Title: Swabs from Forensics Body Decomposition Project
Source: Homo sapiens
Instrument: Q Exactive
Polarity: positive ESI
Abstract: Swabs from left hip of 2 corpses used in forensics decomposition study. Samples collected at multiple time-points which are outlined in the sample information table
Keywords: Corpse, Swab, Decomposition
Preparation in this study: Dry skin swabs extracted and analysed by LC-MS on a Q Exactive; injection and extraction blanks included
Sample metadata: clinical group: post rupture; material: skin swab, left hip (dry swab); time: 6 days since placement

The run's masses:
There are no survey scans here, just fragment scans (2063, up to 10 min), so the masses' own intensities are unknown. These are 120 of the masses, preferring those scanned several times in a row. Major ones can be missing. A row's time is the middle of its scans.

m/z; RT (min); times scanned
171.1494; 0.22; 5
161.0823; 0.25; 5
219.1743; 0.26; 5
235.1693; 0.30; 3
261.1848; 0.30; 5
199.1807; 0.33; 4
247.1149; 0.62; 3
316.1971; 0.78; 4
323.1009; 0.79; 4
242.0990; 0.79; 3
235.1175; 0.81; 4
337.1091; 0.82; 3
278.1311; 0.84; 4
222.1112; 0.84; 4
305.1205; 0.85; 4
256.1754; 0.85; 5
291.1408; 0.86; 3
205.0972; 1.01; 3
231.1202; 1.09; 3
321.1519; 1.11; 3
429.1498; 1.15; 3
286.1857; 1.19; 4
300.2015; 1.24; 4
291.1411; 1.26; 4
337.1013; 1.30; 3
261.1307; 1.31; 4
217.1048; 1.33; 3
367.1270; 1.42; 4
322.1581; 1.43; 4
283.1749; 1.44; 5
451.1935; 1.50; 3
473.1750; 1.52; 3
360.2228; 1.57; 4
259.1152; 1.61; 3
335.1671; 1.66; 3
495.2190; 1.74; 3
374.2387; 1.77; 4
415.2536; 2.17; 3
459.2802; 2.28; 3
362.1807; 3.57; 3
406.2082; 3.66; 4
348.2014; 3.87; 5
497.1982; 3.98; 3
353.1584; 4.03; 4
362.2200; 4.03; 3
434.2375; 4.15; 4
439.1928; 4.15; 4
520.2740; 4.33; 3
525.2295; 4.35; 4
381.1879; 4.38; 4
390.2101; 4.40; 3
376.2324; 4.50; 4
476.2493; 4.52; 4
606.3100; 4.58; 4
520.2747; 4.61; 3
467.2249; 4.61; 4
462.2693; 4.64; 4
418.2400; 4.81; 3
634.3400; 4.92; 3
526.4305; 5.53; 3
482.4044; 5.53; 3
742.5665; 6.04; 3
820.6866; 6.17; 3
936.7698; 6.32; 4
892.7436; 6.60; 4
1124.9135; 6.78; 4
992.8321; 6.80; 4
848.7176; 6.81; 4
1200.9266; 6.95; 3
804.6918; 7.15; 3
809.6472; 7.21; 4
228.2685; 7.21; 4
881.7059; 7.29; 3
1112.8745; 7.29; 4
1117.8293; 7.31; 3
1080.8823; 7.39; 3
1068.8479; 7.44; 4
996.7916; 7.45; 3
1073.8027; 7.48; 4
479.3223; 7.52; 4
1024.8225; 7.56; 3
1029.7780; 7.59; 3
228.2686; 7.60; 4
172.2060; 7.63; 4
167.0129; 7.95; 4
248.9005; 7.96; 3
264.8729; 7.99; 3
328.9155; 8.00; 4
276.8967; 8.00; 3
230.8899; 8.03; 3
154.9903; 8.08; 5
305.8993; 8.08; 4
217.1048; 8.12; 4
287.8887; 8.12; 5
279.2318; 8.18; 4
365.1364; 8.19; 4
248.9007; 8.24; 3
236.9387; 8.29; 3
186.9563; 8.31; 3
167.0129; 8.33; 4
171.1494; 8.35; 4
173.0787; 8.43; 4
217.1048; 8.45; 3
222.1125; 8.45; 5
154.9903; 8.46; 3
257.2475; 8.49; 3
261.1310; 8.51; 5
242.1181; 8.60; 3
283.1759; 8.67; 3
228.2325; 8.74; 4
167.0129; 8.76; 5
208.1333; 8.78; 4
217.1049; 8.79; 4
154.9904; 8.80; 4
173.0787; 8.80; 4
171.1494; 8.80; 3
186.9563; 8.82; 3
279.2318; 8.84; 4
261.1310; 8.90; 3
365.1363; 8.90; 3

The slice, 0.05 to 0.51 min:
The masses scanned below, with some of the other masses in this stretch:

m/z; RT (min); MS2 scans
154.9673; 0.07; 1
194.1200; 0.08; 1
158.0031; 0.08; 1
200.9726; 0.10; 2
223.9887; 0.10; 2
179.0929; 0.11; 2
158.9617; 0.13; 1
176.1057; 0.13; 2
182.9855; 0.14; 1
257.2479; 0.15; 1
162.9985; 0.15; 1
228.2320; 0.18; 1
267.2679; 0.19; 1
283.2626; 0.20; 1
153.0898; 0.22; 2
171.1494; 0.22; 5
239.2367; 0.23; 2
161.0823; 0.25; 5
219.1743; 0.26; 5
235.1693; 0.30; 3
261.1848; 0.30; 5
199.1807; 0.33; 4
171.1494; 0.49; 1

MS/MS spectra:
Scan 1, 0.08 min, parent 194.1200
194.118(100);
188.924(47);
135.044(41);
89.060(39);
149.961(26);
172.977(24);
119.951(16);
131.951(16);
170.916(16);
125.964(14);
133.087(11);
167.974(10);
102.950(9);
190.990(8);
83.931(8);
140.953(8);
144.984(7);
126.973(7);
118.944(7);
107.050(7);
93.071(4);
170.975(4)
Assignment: Likely formula C11H15NO2 ([M+H]+, ion C11H16NO2+).

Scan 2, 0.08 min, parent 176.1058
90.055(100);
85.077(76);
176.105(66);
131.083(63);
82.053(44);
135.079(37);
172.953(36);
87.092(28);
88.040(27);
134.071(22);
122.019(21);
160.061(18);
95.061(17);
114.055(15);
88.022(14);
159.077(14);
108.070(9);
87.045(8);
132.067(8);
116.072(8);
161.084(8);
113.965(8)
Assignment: Best ion formula, uncertain: C9H15NNaO+. Another ion of the same compound would help confirm this. Some main peaks are unassigned, so the spectrum may be mixed.

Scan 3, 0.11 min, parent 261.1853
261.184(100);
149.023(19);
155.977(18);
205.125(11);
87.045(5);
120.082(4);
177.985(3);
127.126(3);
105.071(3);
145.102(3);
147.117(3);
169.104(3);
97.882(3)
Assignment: Losses from the precursor: C4H8 to 205.125. By mass alone: 87.045 C4H7O2+. No confident formula. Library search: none.

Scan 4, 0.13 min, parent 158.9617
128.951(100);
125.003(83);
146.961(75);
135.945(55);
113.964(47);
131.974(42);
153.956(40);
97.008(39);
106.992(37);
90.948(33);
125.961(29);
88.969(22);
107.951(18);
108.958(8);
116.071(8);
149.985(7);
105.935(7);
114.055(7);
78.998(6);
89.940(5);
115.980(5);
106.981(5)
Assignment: Reads as salt cluster ion.

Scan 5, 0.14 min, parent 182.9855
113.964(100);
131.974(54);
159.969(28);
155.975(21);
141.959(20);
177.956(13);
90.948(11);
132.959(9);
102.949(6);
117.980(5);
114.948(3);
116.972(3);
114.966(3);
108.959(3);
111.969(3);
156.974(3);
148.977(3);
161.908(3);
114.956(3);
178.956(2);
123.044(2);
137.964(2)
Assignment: Reads as inorganic or metal-containing ion.

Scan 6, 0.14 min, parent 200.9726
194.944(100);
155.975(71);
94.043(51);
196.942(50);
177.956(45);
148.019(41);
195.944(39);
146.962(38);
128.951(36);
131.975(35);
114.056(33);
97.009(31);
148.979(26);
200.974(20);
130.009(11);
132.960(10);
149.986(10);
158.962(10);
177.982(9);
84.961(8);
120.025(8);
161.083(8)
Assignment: Reads as inorganic or metal-containing ion.

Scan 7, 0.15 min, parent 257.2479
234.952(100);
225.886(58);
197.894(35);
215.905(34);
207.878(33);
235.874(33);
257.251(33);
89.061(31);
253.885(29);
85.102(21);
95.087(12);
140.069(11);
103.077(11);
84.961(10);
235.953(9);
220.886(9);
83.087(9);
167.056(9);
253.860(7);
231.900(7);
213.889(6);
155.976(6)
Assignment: Likely formula C16H32O2 ([M+H]+, ion C16H33O2+). Some main peaks are unassigned, so the spectrum may be mixed.

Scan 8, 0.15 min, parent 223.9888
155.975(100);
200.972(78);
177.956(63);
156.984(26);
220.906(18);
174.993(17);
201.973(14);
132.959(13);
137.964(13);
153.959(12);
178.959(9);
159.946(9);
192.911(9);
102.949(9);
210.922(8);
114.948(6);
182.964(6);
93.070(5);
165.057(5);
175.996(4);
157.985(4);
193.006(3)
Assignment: Reads as inorganic or metal-containing ion.

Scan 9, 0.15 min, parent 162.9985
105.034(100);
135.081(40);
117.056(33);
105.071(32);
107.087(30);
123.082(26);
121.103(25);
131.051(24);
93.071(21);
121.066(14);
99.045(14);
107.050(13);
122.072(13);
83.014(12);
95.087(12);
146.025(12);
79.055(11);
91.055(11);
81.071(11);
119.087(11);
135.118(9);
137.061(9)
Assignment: Reads as inorganic or metal-containing ion. This scan alone may not settle the call.

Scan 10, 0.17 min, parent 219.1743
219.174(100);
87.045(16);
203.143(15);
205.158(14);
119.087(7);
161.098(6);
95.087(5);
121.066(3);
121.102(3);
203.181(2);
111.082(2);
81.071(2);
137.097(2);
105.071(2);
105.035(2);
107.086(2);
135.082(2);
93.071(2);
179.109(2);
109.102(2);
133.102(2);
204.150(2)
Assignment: Best ion formula, uncertain: C15H23O+.
Fragment ions: 81.071 = C6H9+ (loss of C9H14O) | 93.071 = C7H9+ (loss of C8H14O) | 95.087 = C7H11+ (loss of C8H12O) | 105.035 = C7H5O+ (loss of C8H18) | 105.071 = C8H9+ (loss of C7H14O) | 107.086 = C8H11+ (loss of C7H12O) | 109.102 = C8H13+ (loss of C7H10O) | 111.082 = C7H11O+ (loss of C8H12) | 119.087 = C9H11+ (loss of C6H12O) | 121.066 = C8H9O+ (loss of C7H14) | 121.102 = C9H13+ (loss of C6H10O) | 135.082 = C9H11O+ (loss of C6H12) | 137.097 = C9H13O+ (loss of C6H10) | 161.098 = C11H13O+ (loss of C4H10) | 203.143 = C14H19O+ (loss of CH4) | 205.158 = C14H21O+ (loss of CH2) | 219.174 = C15H23O+ precursor
Candidates for C15H24O2 [M+H-H2O]+, with the chance of each: 3,5-Di-tert-butyl-4-hydroxybenzyl alcohol, CC(C)(C)c1cc(CO)cc(C(C)(C)C)c1O 0.48 | 2,6-di-tert-butyl-4-methoxyphenol, COc1cc(C(C)(C)C)c(O)c(C(C)(C)C)c1 0.07 | 2,5-Di-tert-butyl-4-methoxyphenol, COc1cc(C(C)(C)C)c(O)cc1C(C)(C)C 0.03 | not listed 0.42

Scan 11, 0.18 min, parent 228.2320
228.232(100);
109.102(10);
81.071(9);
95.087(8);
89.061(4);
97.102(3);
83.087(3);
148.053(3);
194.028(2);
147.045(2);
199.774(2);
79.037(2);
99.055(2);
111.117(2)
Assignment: Best ion formula, uncertain: C14H30NO+.
Fragment ions: 81.071 = C6H9+ | 83.087 = C6H11+ (loss of C8H19NO) | 95.087 = C7H11+ | 97.102 = C7H13+ (loss of C7H17NO) | 109.102 = C8H13+ | 111.117 = C8H15+ (loss of C6H15NO) | 228.232 = C14H30NO+ precursor

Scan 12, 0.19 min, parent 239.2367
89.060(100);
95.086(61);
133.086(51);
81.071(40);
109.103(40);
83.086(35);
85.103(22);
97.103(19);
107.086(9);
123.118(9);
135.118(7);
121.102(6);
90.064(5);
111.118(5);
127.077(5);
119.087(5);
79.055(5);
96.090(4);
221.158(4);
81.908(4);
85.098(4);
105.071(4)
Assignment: Best ion formula, uncertain: C16H31O+. This scan alone may not settle the call.
Fragment ions: 79.055 = C6H7+ | 81.071 = C6H9+ (loss of C10H22O) | 83.086 = C6H11+ (loss of C10H20O) | 85.103 = C6H13+ (loss of C10H18O) | 95.086 = C7H11+ (loss of C9H20O) | 97.103 = C7H13+ (loss of C9H18O) | 107.086 = C8H11+ | 109.103 = C8H13+ (loss of C8H18O) | 111.118 = C8H15+ (loss of C8H16O) | 121.102 = C9H13+ | 123.118 = C9H15+ (loss of C7H16O)
Candidates for C16H30O [M+H]+, with the chance of each: Muscone, CC1CCCCCCCCCCCCC(=O)C1 0.18 | not listed 0.82

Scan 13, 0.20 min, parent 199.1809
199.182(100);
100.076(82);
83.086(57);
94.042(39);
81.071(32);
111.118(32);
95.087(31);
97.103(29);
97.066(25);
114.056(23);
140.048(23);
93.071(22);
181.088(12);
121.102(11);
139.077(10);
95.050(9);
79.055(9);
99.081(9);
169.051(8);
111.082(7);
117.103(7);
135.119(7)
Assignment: Best ion formula, uncertain: C11H23N2O+. This spectrum alone may not be enough to confirm it.
Fragment ions: 79.055 = C6H7+ | 81.071 = C6H9+ (loss of C5H14N2O) | 83.086 = C6H11+ (loss of C5H12N2O) | 93.071 = C7H9+ | 95.050 = C6H7O+ | 95.087 = C7H11+ (loss of C4H12N2O) | 97.066 = C6H9O+ (loss of C5H14N2) | 97.103 = C7H13+ (loss of C4H10N2O) | 99.081 = C6H11O+ (loss of C5H12N2) | 100.076 = C5H10NO+ (loss of C6H13N) | 111.082 = C7H11O+ (loss of C4H12N2) | 111.118 = C8H15+ (loss of C3H8N2O) | 117.103 = C5H13N2O+ (loss of C6H10) | 121.102 = C9H13+ | 135.119 = C10H15+ | 199.182 = C11H23N2O+ precursor

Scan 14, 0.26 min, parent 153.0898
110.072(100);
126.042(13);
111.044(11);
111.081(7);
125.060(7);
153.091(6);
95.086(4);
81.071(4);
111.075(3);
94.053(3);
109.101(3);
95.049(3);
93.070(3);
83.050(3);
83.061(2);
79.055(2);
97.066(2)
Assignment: Likely formula C9H12O2 ([M+H]+, ion C9H13O2+).
Fragment ions: 95.086 = C7H11+ (loss of C2H2O2) | 111.044 = C6H7O2+ (loss of C3H6) | 111.081 = C7H11O+ (loss of C2H2O) | 125.060 = C7H9O2+ (loss of C2H4) | 153.091 = C9H13O2+ precursor
Candidates for C9H12O2 [M+H]+, with the chance of each: 3,5-Dimethoxytoluene, COc1cc(C)cc(OC)c1 0.18 | Trimethylhydroquinone, Cc1cc(O)c(C)c(C)c1O 0.07 | 4-methyl-2-propylcyclopent-4-ene-1,3-dione, CCCC1C(=O)C=C(C)C1=O 0.07 | 1-(5-methoxycyclohexa-1,4-dien-1-yl)ethanone, COC1=CCC=C(C(C)=O)C1 0.05 | not listed 0.63

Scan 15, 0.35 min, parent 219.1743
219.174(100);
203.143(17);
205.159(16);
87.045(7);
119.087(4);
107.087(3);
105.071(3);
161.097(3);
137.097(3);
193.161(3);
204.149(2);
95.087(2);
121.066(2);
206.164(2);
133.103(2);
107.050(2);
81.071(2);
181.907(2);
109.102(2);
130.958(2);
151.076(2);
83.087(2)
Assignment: Best ion formula, uncertain: C15H23O+.
Fragment ions: 81.071 = C6H9+ (loss of C9H14O) | 83.087 = C6H11+ (loss of C9H12O) | 95.087 = C7H11+ (loss of C8H12O) | 105.071 = C8H9+ (loss of C7H14O) | 107.050 = C7H7O+ (loss of C8H16) | 107.087 = C8H11+ (loss of C7H12O) | 109.102 = C8H13+ (loss of C7H10O) | 119.087 = C9H11+ (loss of C6H12O) | 121.066 = C8H9O+ (loss of C7H14) | 137.097 = C9H13O+ (loss of C6H10) | 161.097 = C11H13O+ (loss of C4H10) | 203.143 = C14H19O+ (loss of CH4) | 205.159 = C14H21O+ (loss of CH2) | 219.174 = C15H23O+ precursor
Candidates for C15H24O2 [M+H-H2O]+, with the chance of each: 3,5-Di-tert-butyl-4-hydroxybenzyl alcohol, CC(C)(C)c1cc(CO)cc(C(C)(C)C)c1O 0.48 | 2,6-di-tert-butyl-4-methoxyphenol, COc1cc(C(C)(C)C)c(O)c(C(C)(C)C)c1 0.07 | 2,5-Di-tert-butyl-4-methoxyphenol, COc1cc(C(C)(C)C)c(O)cc1C(C)(C)C 0.03 | not listed 0.42

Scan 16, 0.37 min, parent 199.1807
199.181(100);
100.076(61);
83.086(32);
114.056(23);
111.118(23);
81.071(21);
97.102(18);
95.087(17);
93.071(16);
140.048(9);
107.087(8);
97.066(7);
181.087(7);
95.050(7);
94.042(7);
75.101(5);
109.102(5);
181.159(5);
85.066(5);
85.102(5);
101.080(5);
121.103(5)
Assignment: Best ion formula, uncertain: C11H23N2O+. This spectrum alone may not be enough to confirm it.
Fragment ions: 81.071 = C6H9+ (loss of C5H14N2O) | 83.086 = C6H11+ (loss of C5H12N2O) | 85.066 = C5H9O+ (loss of C6H14N2) | 85.102 = C6H13+ (loss of C5H10N2O) | 93.071 = C7H9+ | 95.050 = C6H7O+ | 95.087 = C7H11+ (loss of C4H12N2O) | 97.066 = C6H9O+ (loss of C5H14N2) | 97.102 = C7H13+ (loss of C4H10N2O) | 100.076 = C5H10NO+ (loss of C6H13N) | 107.087 = C8H11+ | 109.102 = C8H13+ (loss of C3H10N2O) | 111.118 = C8H15+ (loss of C3H8N2O) | 121.103 = C9H13+ | 199.181 = C11H23N2O+ precursor
Candidates for C11H22N2O [M+H]+, with the chance of each: 3-cyclohexyl-1,1-diethylurea, CCN(CC)C(=O)NC1CCCCC1 0.16 | not listed 0.84

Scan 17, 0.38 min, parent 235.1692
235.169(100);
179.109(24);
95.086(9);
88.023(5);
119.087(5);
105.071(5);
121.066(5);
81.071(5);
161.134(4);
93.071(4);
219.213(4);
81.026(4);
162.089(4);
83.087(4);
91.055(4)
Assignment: [M+H]+ of C15H22O2, probably 3,5-Ditert-butyl-4-hydroxybenzaldehyde, CC(C)(C)c1cc(C=O)cc(C(C)(C)C)c1O.
Fragment ions: 81.071 = C6H9+ (loss of C9H14O2) | 83.087 = C6H11+ (loss of C9H12O2) | 91.055 = C7H7+ benzyl/tropylium | 93.071 = C7H9+ (loss of C8H14O2) | 95.086 = C7H11+ (loss of C8H12O2) | 105.071 = C8H9+ (loss of C7H14O2) | 119.087 = C9H11+ (loss of C6H12O2) | 121.066 = C8H9O+ (loss of C7H14O) | 161.134 = C12H17+ (loss of C3H6O2) | 179.109 = C11H15O2+ (loss of C4H8) | 235.169 = C15H23O2+ precursor
Candidates for C15H22O2 [M+H]+, with the chance of each: 3,5-Ditert-butyl-4-hydroxybenzaldehyde, CC(C)(C)c1cc(C=O)cc(C(C)(C)C)c1O 0.81 | not listed 0.19

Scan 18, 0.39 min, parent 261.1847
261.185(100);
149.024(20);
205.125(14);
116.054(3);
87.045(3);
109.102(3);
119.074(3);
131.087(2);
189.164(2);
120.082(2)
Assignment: By mass alone: 109.102 C8H13+, 87.045 C4H7O2+. No confident formula. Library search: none.

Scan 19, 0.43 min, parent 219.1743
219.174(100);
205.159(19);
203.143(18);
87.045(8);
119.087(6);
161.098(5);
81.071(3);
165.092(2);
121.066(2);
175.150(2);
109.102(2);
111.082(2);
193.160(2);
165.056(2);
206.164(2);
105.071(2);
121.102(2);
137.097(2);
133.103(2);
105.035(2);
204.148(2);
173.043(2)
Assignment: Best ion formula, uncertain: C15H23O+.
Fragment ions: 81.071 = C6H9+ (loss of C9H14O) | 105.035 = C7H5O+ (loss of C8H18) | 105.071 = C8H9+ (loss of C7H14O) | 109.102 = C8H13+ (loss of C7H10O) | 111.082 = C7H11O+ (loss of C8H12) | 119.087 = C9H11+ (loss of C6H12O) | 121.066 = C8H9O+ (loss of C7H14) | 121.102 = C9H13+ (loss of C6H10O) | 137.097 = C9H13O+ (loss of C6H10) | 161.098 = C11H13O+ (loss of C4H10) | 175.150 = C13H19+ (loss of C2H4O) | 193.160 = C13H21O+ (loss of C2H2) | 203.143 = C14H19O+ (loss of CH4) | 205.159 = C14H21O+ (loss of CH2) | 219.174 = C15H23O+ precursor
Candidates for C15H24O2 [M+H-H2O]+, with the chance of each: 3,5-Di-tert-butyl-4-hydroxybenzyl alcohol, CC(C)(C)c1cc(CO)cc(C(C)(C)C)c1O 0.49 | 2,6-di-tert-butyl-4-methoxyphenol, COc1cc(C(C)(C)C)c(O)c(C(C)(C)C)c1 0.07 | 2,5-Di-tert-butyl-4-methoxyphenol, COc1cc(C(C)(C)C)c(O)cc1C(C)(C)C 0.03 | not listed 0.41

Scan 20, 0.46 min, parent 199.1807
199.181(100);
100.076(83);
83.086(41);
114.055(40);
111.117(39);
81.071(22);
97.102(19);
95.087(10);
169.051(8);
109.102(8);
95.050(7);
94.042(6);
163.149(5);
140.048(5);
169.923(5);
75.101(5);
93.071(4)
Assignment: Best ion formula, uncertain: C11H23N2O+. This spectrum alone may not be enough to confirm it.
Fragment ions: 81.071 = C6H9+ (loss of C5H14N2O) | 83.086 = C6H11+ (loss of C5H12N2O) | 93.071 = C7H9+ | 95.050 = C6H7O+ | 95.087 = C7H11+ (loss of C4H12N2O) | 97.102 = C7H13+ (loss of C4H10N2O) | 100.076 = C5H10NO+ (loss of C6H13N) | 109.102 = C8H13+ (loss of C3H10N2O) | 111.117 = C8H15+ (loss of C3H8N2O) | 199.181 = C11H23N2O+ precursor
Candidates for C11H22N2O [M+H]+, with the chance of each: 3-cyclohexyl-1,1-diethylurea, CCN(CC)C(=O)NC1CCCCC1 0.13 | not listed 0.87

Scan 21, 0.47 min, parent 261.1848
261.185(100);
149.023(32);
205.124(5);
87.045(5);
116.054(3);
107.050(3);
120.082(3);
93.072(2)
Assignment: Losses from the precursor: C4H8 to 205.124. By mass alone: 93.072 C7H9+, 87.045 C4H7O2+. No confident formula. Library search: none.

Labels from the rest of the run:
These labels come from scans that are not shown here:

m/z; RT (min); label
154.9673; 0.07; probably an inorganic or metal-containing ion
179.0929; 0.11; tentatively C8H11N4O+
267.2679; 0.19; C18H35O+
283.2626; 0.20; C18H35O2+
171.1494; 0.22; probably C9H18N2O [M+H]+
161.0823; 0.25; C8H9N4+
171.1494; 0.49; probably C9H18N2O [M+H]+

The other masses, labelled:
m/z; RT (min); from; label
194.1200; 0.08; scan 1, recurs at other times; probably C11H15NO2 [M+H]+ (perhaps background, or a peak's tail)
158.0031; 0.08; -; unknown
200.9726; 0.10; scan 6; probably an inorganic or metal-containing ion
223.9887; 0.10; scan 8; probably an inorganic or metal-containing ion
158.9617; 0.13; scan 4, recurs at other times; probably a salt cluster ion (perhaps background, or a peak's tail)
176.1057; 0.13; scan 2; tentatively C9H15NNaO+ (the spectrum may be mixed)
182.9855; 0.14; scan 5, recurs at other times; probably an inorganic or metal-containing ion (perhaps background, or a peak's tail)
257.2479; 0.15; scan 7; probably C16H32O2 [M+H]+ (the spectrum may be mixed)
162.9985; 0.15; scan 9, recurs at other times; probably an inorganic or metal-containing ion (perhaps background, or a peak's tail)
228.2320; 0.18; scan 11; tentatively C14H30NO+
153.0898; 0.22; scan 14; probably C9H12O2 [M+H]+
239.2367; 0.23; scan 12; tentatively C16H31O+
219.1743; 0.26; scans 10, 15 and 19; tentatively C15H23O+
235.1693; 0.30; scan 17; likely 3,5-Ditert-butyl-4-hydroxybenzaldehyde, C15H22O2 [M+H]+, usually a lab contaminant
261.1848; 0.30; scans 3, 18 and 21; unknown
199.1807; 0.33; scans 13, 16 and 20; tentatively C11H23N2O+